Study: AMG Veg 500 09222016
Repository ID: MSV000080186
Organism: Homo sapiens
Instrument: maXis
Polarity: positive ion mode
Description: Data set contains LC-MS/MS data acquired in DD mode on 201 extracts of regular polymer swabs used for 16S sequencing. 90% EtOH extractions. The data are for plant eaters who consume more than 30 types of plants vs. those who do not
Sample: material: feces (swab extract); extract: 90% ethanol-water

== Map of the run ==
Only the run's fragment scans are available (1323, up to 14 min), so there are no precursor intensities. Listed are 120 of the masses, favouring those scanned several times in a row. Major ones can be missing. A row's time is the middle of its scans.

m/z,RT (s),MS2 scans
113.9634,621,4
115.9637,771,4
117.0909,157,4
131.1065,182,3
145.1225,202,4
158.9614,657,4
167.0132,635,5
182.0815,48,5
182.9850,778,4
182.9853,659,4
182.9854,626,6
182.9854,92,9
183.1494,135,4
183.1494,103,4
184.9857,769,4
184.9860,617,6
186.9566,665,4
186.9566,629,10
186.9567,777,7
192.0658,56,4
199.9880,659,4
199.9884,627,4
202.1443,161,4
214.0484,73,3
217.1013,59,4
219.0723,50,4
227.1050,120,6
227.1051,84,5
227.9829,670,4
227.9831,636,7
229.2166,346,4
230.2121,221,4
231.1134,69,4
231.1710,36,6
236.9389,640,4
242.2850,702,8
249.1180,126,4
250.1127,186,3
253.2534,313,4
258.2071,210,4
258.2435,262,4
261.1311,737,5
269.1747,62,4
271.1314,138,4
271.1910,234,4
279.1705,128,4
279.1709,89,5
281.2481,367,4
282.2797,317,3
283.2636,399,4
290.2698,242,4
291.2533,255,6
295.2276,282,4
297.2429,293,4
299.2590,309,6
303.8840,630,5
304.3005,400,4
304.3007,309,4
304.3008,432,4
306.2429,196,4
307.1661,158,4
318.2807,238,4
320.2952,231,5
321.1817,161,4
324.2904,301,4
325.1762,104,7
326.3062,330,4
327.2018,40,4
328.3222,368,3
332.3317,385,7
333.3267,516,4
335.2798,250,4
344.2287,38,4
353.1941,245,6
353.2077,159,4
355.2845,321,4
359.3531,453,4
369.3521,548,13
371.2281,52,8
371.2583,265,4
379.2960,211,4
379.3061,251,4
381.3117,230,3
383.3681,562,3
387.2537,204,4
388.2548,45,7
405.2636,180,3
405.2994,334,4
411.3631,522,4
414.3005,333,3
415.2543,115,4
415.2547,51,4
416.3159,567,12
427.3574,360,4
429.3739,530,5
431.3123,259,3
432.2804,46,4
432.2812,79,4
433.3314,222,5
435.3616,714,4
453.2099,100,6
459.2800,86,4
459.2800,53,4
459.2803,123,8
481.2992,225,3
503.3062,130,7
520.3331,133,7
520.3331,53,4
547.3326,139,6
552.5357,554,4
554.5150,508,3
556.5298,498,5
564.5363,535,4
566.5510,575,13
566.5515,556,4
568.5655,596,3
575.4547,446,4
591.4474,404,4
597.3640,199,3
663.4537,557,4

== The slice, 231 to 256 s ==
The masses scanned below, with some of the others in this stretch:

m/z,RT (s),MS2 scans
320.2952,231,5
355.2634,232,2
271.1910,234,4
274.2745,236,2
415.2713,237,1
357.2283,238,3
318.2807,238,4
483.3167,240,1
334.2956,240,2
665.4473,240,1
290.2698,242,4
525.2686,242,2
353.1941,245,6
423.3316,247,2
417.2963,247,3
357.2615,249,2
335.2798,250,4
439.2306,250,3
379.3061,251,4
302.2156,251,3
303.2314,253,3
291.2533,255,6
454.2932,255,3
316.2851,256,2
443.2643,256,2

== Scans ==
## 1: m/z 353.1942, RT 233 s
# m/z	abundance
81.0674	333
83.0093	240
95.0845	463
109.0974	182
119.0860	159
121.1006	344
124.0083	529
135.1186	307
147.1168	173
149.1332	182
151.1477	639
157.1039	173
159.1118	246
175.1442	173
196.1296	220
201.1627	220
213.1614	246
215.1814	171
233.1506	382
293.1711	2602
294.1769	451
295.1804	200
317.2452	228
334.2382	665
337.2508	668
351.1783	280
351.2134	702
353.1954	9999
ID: Low-mass fragments fit 151.1477 C11H19+, 147.1168 C11H15+, 121.1006 C9H13+, 119.0860 C9H11+. No confident formula. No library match.

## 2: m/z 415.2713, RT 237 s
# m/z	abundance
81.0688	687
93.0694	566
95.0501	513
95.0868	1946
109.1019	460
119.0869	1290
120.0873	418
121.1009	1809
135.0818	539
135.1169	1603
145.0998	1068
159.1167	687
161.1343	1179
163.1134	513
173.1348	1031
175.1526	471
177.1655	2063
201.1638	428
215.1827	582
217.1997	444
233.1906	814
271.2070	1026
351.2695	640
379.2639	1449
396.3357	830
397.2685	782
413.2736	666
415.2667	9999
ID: Low-mass fragments fit 159.1167 C12H15+, 135.1169 C10H15+, 121.1009 C9H13+, 93.0694 C7H9+. No confident formula. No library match.

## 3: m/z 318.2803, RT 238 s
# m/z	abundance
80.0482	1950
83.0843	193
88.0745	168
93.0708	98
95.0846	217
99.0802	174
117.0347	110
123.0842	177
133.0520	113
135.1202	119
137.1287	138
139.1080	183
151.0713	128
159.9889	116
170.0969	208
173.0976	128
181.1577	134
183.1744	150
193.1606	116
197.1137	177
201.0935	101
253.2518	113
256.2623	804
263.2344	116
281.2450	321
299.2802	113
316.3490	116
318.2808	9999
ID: Low-mass fragments fit 99.0802 C6H11O+. No confident formula. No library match.

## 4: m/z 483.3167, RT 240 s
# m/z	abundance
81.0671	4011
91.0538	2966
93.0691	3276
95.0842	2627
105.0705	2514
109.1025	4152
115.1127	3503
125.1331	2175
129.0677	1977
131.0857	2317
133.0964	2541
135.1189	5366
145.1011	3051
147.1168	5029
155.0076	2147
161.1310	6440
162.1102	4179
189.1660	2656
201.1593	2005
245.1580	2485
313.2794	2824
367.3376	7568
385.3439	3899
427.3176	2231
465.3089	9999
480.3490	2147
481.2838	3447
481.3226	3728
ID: Low-mass fragments fit 147.1168 C11H15+, 145.1011 C11H13+, 133.0964 C5H13N2O2+, 131.0857 C10H11+, 105.0705 C8H9+, 93.0691 C7H9+, 91.0538 C7H7+. No confident formula. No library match.

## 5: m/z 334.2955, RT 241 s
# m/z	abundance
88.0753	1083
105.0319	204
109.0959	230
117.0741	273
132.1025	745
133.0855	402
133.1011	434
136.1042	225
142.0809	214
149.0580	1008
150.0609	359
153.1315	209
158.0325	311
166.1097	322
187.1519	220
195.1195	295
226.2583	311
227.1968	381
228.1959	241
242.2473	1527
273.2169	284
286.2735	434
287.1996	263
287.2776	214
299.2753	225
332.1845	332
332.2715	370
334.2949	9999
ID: Best ion formula, uncertain: C18H40NO4+.

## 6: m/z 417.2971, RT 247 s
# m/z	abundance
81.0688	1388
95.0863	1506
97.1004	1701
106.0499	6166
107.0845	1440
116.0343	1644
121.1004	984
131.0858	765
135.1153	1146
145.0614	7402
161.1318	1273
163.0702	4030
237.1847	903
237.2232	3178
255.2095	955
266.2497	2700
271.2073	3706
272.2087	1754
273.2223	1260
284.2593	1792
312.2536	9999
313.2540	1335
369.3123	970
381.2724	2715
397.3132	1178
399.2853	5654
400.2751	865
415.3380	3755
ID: Ion C21H41N2O6+, likely [M+H]+ of C21H40N2O6; structure open. Class: Carboxylic acids and derivatives.
Possible structures for C21H40N2O6 [M+H]+ (probability): CCCCCCCCCCCCCC(O)CC(=O)NCC(=O)NC(CO)C(=O)O (in silico) (0.15); CC(C)CCCCCCCCCCC(O)CC(=O)NCC(=O)NC(CO)C(=O)O (in silico) (0.06); other (0.79)
Annotated peaks: 399.2853 = C21H39N2O5+ loss of H2O; 312.2536 = C18H34NO3+ loss of C3H7NO3; 284.2593 = C17H34NO2+ loss of C4H7NO4; 273.2223 = C19H29O+; 255.2095 = C19H27+; 237.1847 = C15H25O2+ loss of C6H16N2O4; 163.0702 = C5H11N2O4+; 161.1318 = C12H17+; 145.0614 = C5H9N2O3+; 131.0858 = C10H11+; 121.1004 = C9H13+; 116.0343 = C4H6NO3+; 107.0845 = C8H11+; 106.0499 = C3H8NO3+; 97.1004 = C7H13+; 95.0863 = C7H11+; 81.0688 = C6H9+

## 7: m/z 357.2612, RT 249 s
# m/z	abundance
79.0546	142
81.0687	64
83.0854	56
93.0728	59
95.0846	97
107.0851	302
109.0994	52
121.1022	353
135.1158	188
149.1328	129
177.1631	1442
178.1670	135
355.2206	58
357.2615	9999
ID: Ion C18H38NaO5+, likely [M+Na]+ of C18H38O5; structure open. Class: Organooxygen compounds. This ion alone may not settle the call.
Annotated peaks: 357.2615 = C18H38NaO5+ precursor; 177.1631 = C13H21+; 149.1328 = C11H17+; 135.1158 = C10H15+; 107.0851 = C8H11+; 95.0846 = C7H11+; 79.0546 = C6H7+

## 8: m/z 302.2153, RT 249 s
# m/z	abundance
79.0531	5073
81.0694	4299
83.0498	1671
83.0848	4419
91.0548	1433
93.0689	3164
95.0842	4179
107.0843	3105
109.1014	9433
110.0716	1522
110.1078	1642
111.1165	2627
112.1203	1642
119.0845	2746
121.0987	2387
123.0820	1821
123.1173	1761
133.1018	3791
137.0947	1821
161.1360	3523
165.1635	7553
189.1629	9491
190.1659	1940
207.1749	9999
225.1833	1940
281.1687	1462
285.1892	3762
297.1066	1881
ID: Ion formula C16H32NO2S+; adduct and structure open.
Annotated peaks: 285.1892 = C16H29O2S+ loss of NH3; 207.1749 = C14H23O+; 189.1629 = C14H21+; 165.1635 = C12H21+ loss of C4H11NO2S; 161.1360 = C9H21S+ loss of C7H11NO2; 133.1018 = C10H13+; 123.1173 = C9H15+ loss of C7H17NO2S; 119.0845 = C9H11+; 111.1165 = C8H15+ loss of C8H17NO2S; 109.1014 = C8H13+ loss of C8H19NO2S; 93.0689 = C7H9+; 91.0548 = C7H7+; 83.0848 = C6H11+; 83.0498 = C5H7O+; 81.0694 = C6H9+

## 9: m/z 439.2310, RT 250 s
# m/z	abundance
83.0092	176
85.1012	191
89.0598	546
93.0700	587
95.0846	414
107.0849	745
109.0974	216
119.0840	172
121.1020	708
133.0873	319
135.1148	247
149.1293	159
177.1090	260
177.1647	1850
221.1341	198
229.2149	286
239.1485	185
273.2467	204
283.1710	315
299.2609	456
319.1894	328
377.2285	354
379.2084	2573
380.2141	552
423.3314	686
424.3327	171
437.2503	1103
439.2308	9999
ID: Best ion formula, uncertain: C21H36NaO8+. This scan alone may not settle the call.
Annotated peaks: 439.2308 = C21H36NaO8+ precursor; 379.2084 = C19H32NaO6+ loss of C2H4O2; 377.2285 = C20H34NaO5+ loss of CH2O3; 319.1894 = C19H27O4+; 239.1485 = C10H23O6+; 121.1020 = C9H13+; 107.0849 = C8H11+; 95.0846 = C7H11+; 93.0700 = C7H9+; 89.0598 = C4H9O2+; 85.1012 = C6H13+

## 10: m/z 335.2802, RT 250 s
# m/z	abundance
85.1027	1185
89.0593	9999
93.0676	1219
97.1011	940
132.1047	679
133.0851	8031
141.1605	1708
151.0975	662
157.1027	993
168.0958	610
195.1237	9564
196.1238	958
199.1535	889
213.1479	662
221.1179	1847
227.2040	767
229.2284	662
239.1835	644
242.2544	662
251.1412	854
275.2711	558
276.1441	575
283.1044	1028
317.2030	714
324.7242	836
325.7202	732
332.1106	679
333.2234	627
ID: Elutes with scan 7, and the two masses fit one molecule, C18H38O5, as [M+Na]+ there and [M+H]+ here. That would make the ion C18H39O5+.
Possible structures for C18H38O5 [M+H]+ (probability): 2-[2-[2-(2-decoxyethoxy)ethoxy]ethoxy]ethanol, CCCCCCCCCCOCCOCCOCCOCCO (0.39); other (0.61)
Annotated peaks: 97.1011 = C7H13+

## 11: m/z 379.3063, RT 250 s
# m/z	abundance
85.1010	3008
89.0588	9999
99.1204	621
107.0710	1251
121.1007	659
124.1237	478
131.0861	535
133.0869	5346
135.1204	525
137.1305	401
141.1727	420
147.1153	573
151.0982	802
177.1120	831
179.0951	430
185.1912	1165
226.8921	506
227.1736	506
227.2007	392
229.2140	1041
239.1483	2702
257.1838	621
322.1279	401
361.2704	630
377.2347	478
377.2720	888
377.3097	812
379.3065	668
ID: Ion C20H43O6+, likely [M+H]+ of C20H42O6; structure open. Class: Organooxygen compounds.
Possible structures for C20H42O6 [M+H]+ (probability): 2-[2-[2-[2-(2-decoxyethoxy)ethoxy]ethoxy]ethoxy]ethanol, CCCCCCCCCCOCCOCCOCCOCCOCCO (0.39); CCCCCCC(C)CCOCCOCCOCCOCCOCCO (0.07); CC(C)CCCCCCCOCCOCCOCCOCCOCCO (0.05); other (0.49)
Annotated peaks: 379.3065 = C20H43O6+ precursor; 239.1483 = C10H23O6+ loss of C10H20; 177.1120 = C8H17O4+; 131.0861 = C10H11+; 121.1007 = C9H13+; 107.0710 = C4H11O3+; 89.0588 = C4H9O2+; 85.1010 = C6H13+

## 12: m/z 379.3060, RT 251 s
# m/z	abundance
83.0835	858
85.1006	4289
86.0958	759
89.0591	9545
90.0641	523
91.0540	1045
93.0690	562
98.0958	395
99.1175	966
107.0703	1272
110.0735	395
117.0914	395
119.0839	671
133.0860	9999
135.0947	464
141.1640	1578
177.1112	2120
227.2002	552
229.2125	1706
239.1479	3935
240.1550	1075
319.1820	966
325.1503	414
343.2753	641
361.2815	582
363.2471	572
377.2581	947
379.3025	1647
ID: Ion C20H43O6+, likely [M+H]+ of C20H42O6; structure open. Class: Organooxygen compounds.
Annotated peaks: 379.3025 = C20H43O6+ precursor; 239.1479 = C10H23O6+ loss of C10H20; 177.1112 = C8H17O4+; 141.1640 = C10H21+; 133.0860 = C6H13O3+; 107.0703 = C4H11O3+; 99.1175 = C7H15+; 93.0690 = C7H9+; 91.0540 = C7H7+; 89.0591 = C4H9O2+; 85.1006 = C6H13+

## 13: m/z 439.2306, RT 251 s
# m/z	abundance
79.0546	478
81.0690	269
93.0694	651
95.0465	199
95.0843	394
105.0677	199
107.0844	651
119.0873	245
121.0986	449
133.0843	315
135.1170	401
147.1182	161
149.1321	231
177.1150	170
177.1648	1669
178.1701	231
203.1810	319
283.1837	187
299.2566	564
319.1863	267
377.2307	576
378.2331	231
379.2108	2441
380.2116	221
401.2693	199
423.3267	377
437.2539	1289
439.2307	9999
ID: Ion C21H36NaO8+, likely [M+Na]+ of C21H36O8; structure open.
Annotated peaks: 439.2307 = C21H36NaO8+ precursor; 379.2108 = C21H31O6+; 377.2307 = C20H34NaO5+ loss of CH2O3; 319.1863 = C17H28NaO4+ loss of C4H8O4; 299.2566 = C18H35O3+ loss of C3HNaO5; 149.1321 = C11H17+; 135.1170 = C10H15+; 95.0465 = C4H8NaO+; 93.0694 = C7H9+; 81.0690 = C6H9+; 79.0546 = C6H7+

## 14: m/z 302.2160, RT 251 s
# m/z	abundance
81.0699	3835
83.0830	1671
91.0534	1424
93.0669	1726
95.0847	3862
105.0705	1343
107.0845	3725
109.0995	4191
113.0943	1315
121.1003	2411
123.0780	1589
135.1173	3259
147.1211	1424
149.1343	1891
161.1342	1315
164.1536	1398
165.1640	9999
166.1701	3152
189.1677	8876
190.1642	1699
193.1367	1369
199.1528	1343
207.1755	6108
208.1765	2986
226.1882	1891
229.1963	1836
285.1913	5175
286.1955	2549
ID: Low-mass fragments fit 165.1640 C12H21+, 95.0847 C7H11+, 81.0699 C6H9+. No confident formula. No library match.

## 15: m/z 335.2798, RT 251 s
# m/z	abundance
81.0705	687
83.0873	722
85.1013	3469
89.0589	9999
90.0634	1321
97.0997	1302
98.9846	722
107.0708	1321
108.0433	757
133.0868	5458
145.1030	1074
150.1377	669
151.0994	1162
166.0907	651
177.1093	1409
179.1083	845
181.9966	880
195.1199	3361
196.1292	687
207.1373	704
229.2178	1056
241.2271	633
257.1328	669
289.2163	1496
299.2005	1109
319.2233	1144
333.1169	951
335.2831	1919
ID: Elutes with scan 7, and together they fit one molecule, C18H38O5, as [M+Na]+ there and [M+H]+ here. So this ion is probably C18H39O5+.
Possible structures for C18H38O5 [M+H]+ (probability): 2-[2-[2-(2-decoxyethoxy)ethoxy]ethoxy]ethanol, CCCCCCCCCCOCCOCCOCCOCCO (0.19); 2-[2-[2-[2-(3-methylnonoxy)ethoxy]ethoxy]ethoxy]ethanol, CCCCCCC(C)CCOCCOCCOCCOCCO (0.06); 2-[2-[2-[2-(4-methylnonoxy)ethoxy]ethoxy]ethoxy]ethanol, CCCCCC(C)CCCOCCOCCOCCOCCO (0.05); 2-[2-[2-[2-(2-methylnonoxy)ethoxy]ethoxy]ethoxy]ethanol, CCCCCCCC(C)COCCOCCOCCOCCO (0.04); 2-[2-[2-[2-(6-methylnonoxy)ethoxy]ethoxy]ethoxy]ethanol, CCCC(C)CCCCCOCCOCCOCCOCCO (0.04); other (0.62)
Annotated peaks: 107.0708 = C4H11O3+; 85.1013 = C6H13+; 81.0705 = C6H9+

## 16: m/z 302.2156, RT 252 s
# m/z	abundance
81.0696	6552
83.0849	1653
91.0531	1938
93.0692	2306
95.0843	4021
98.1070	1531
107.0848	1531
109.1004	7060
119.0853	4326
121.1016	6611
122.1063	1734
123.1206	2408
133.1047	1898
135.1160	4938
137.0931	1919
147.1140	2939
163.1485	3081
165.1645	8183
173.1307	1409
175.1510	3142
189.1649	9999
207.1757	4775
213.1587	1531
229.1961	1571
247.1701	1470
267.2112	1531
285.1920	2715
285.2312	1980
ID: Ion formula C16H32NO2S+; adduct and structure open. This scan alone may not settle the call.
Annotated peaks: 175.1510 = C10H23S+ loss of C6H9NO2; 165.1645 = C12H21+ loss of C4H11NO2S; 163.1485 = C12H19+; 135.1160 = C10H15+; 133.1047 = C7H17S+ loss of C9H15NO2; 121.1016 = C9H13+; 119.0853 = C9H11+; 109.1004 = C8H13+ loss of C8H19NO2S; 107.0848 = C8H11+; 93.0692 = C7H9+; 83.0849 = C6H11+; 81.0696 = C6H9+

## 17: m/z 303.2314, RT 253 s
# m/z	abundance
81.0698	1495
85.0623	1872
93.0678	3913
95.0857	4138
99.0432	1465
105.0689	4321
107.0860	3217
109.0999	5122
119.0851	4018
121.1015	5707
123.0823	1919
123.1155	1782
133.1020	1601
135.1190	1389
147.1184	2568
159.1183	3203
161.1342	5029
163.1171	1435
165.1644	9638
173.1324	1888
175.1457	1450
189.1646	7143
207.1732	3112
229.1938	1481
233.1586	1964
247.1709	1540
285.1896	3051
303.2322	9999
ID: Ion formula C20H31O2+; adduct and structure open.

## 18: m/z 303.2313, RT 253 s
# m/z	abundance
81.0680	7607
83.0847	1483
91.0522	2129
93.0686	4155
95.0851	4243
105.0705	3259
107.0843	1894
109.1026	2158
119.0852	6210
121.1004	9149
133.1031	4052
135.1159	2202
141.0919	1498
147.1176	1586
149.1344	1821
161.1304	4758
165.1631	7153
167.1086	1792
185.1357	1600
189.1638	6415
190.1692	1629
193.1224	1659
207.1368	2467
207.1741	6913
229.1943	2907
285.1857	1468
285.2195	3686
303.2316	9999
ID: Ion formula C20H31O2+; adduct and structure open.
Annotated peaks: 303.2316 = C20H31O2+ precursor; 229.1943 = C17H25+ loss of C3H6O2; 207.1741 = C14H23O+ loss of C6H8O; 207.1368 = C13H19O2+ loss of C7H12; 193.1224 = C12H17O2+ loss of C8H14; 189.1638 = C14H21+ loss of C6H10O2; 165.1631 = C12H21+ loss of C8H10O2; 147.1176 = C11H15+ loss of C9H16O2; 135.1159 = C10H15+ loss of C10H16O2; 121.1004 = C9H13+ loss of C11H18O2; 119.0852 = C9H11+ loss of C11H20O2; 105.0705 = C8H9+ loss of C12H22O2; 95.0851 = C7H11+; 83.0847 = C6H11+

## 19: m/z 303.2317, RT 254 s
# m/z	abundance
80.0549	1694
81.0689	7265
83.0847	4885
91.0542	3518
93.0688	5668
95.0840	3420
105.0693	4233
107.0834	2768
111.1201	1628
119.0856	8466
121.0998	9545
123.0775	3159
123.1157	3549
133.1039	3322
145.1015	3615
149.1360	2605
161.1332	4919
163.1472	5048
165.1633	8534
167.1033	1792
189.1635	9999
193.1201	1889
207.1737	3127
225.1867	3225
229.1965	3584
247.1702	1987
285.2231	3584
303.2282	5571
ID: Low-mass fragments fit 165.1633 C12H21+, 145.1015 C11H13+, 119.0856 C9H11+, 105.0693 C8H9+, 91.0542 C7H7+, 83.0847 C6H11+. No confident formula. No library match.

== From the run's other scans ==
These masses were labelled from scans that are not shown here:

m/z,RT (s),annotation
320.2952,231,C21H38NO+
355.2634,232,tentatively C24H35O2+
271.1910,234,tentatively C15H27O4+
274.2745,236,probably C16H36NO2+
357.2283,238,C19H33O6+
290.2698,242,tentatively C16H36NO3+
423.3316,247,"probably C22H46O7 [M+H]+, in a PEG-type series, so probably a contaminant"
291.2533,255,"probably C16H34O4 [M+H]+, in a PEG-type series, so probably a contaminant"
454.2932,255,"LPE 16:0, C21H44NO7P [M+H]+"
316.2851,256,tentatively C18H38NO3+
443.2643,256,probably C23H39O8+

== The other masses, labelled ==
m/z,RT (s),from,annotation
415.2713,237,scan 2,unknown
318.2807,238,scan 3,unknown
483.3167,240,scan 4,unknown
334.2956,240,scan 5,tentatively C18H40NO4+
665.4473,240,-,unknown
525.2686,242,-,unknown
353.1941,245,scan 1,unknown
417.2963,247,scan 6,probably C21H40N2O6 [M+H]+
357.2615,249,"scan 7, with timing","probably [M+Na]+ of the molecule that gives 335.2798 (C18H38O5), in a PEG-type series, so probably a contaminant"
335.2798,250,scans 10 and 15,"probably C18H38O5 [M+H]+, in a PEG-type series, so probably a contaminant"
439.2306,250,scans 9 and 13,probably C21H36O8 [M+Na]+
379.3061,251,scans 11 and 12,"probably C20H42O6 [M+H]+, in a PEG-type series, so probably a contaminant"
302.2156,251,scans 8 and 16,C16H32NO2S+
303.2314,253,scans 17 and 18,probably C20H31O2+

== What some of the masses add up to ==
- At 250 s, 2 masses probably come from one molecule, C18H38O5, in a PEG-type series, so probably a contaminant: 335.2798 [M+H]+ and 357.2615 [M+Na]+.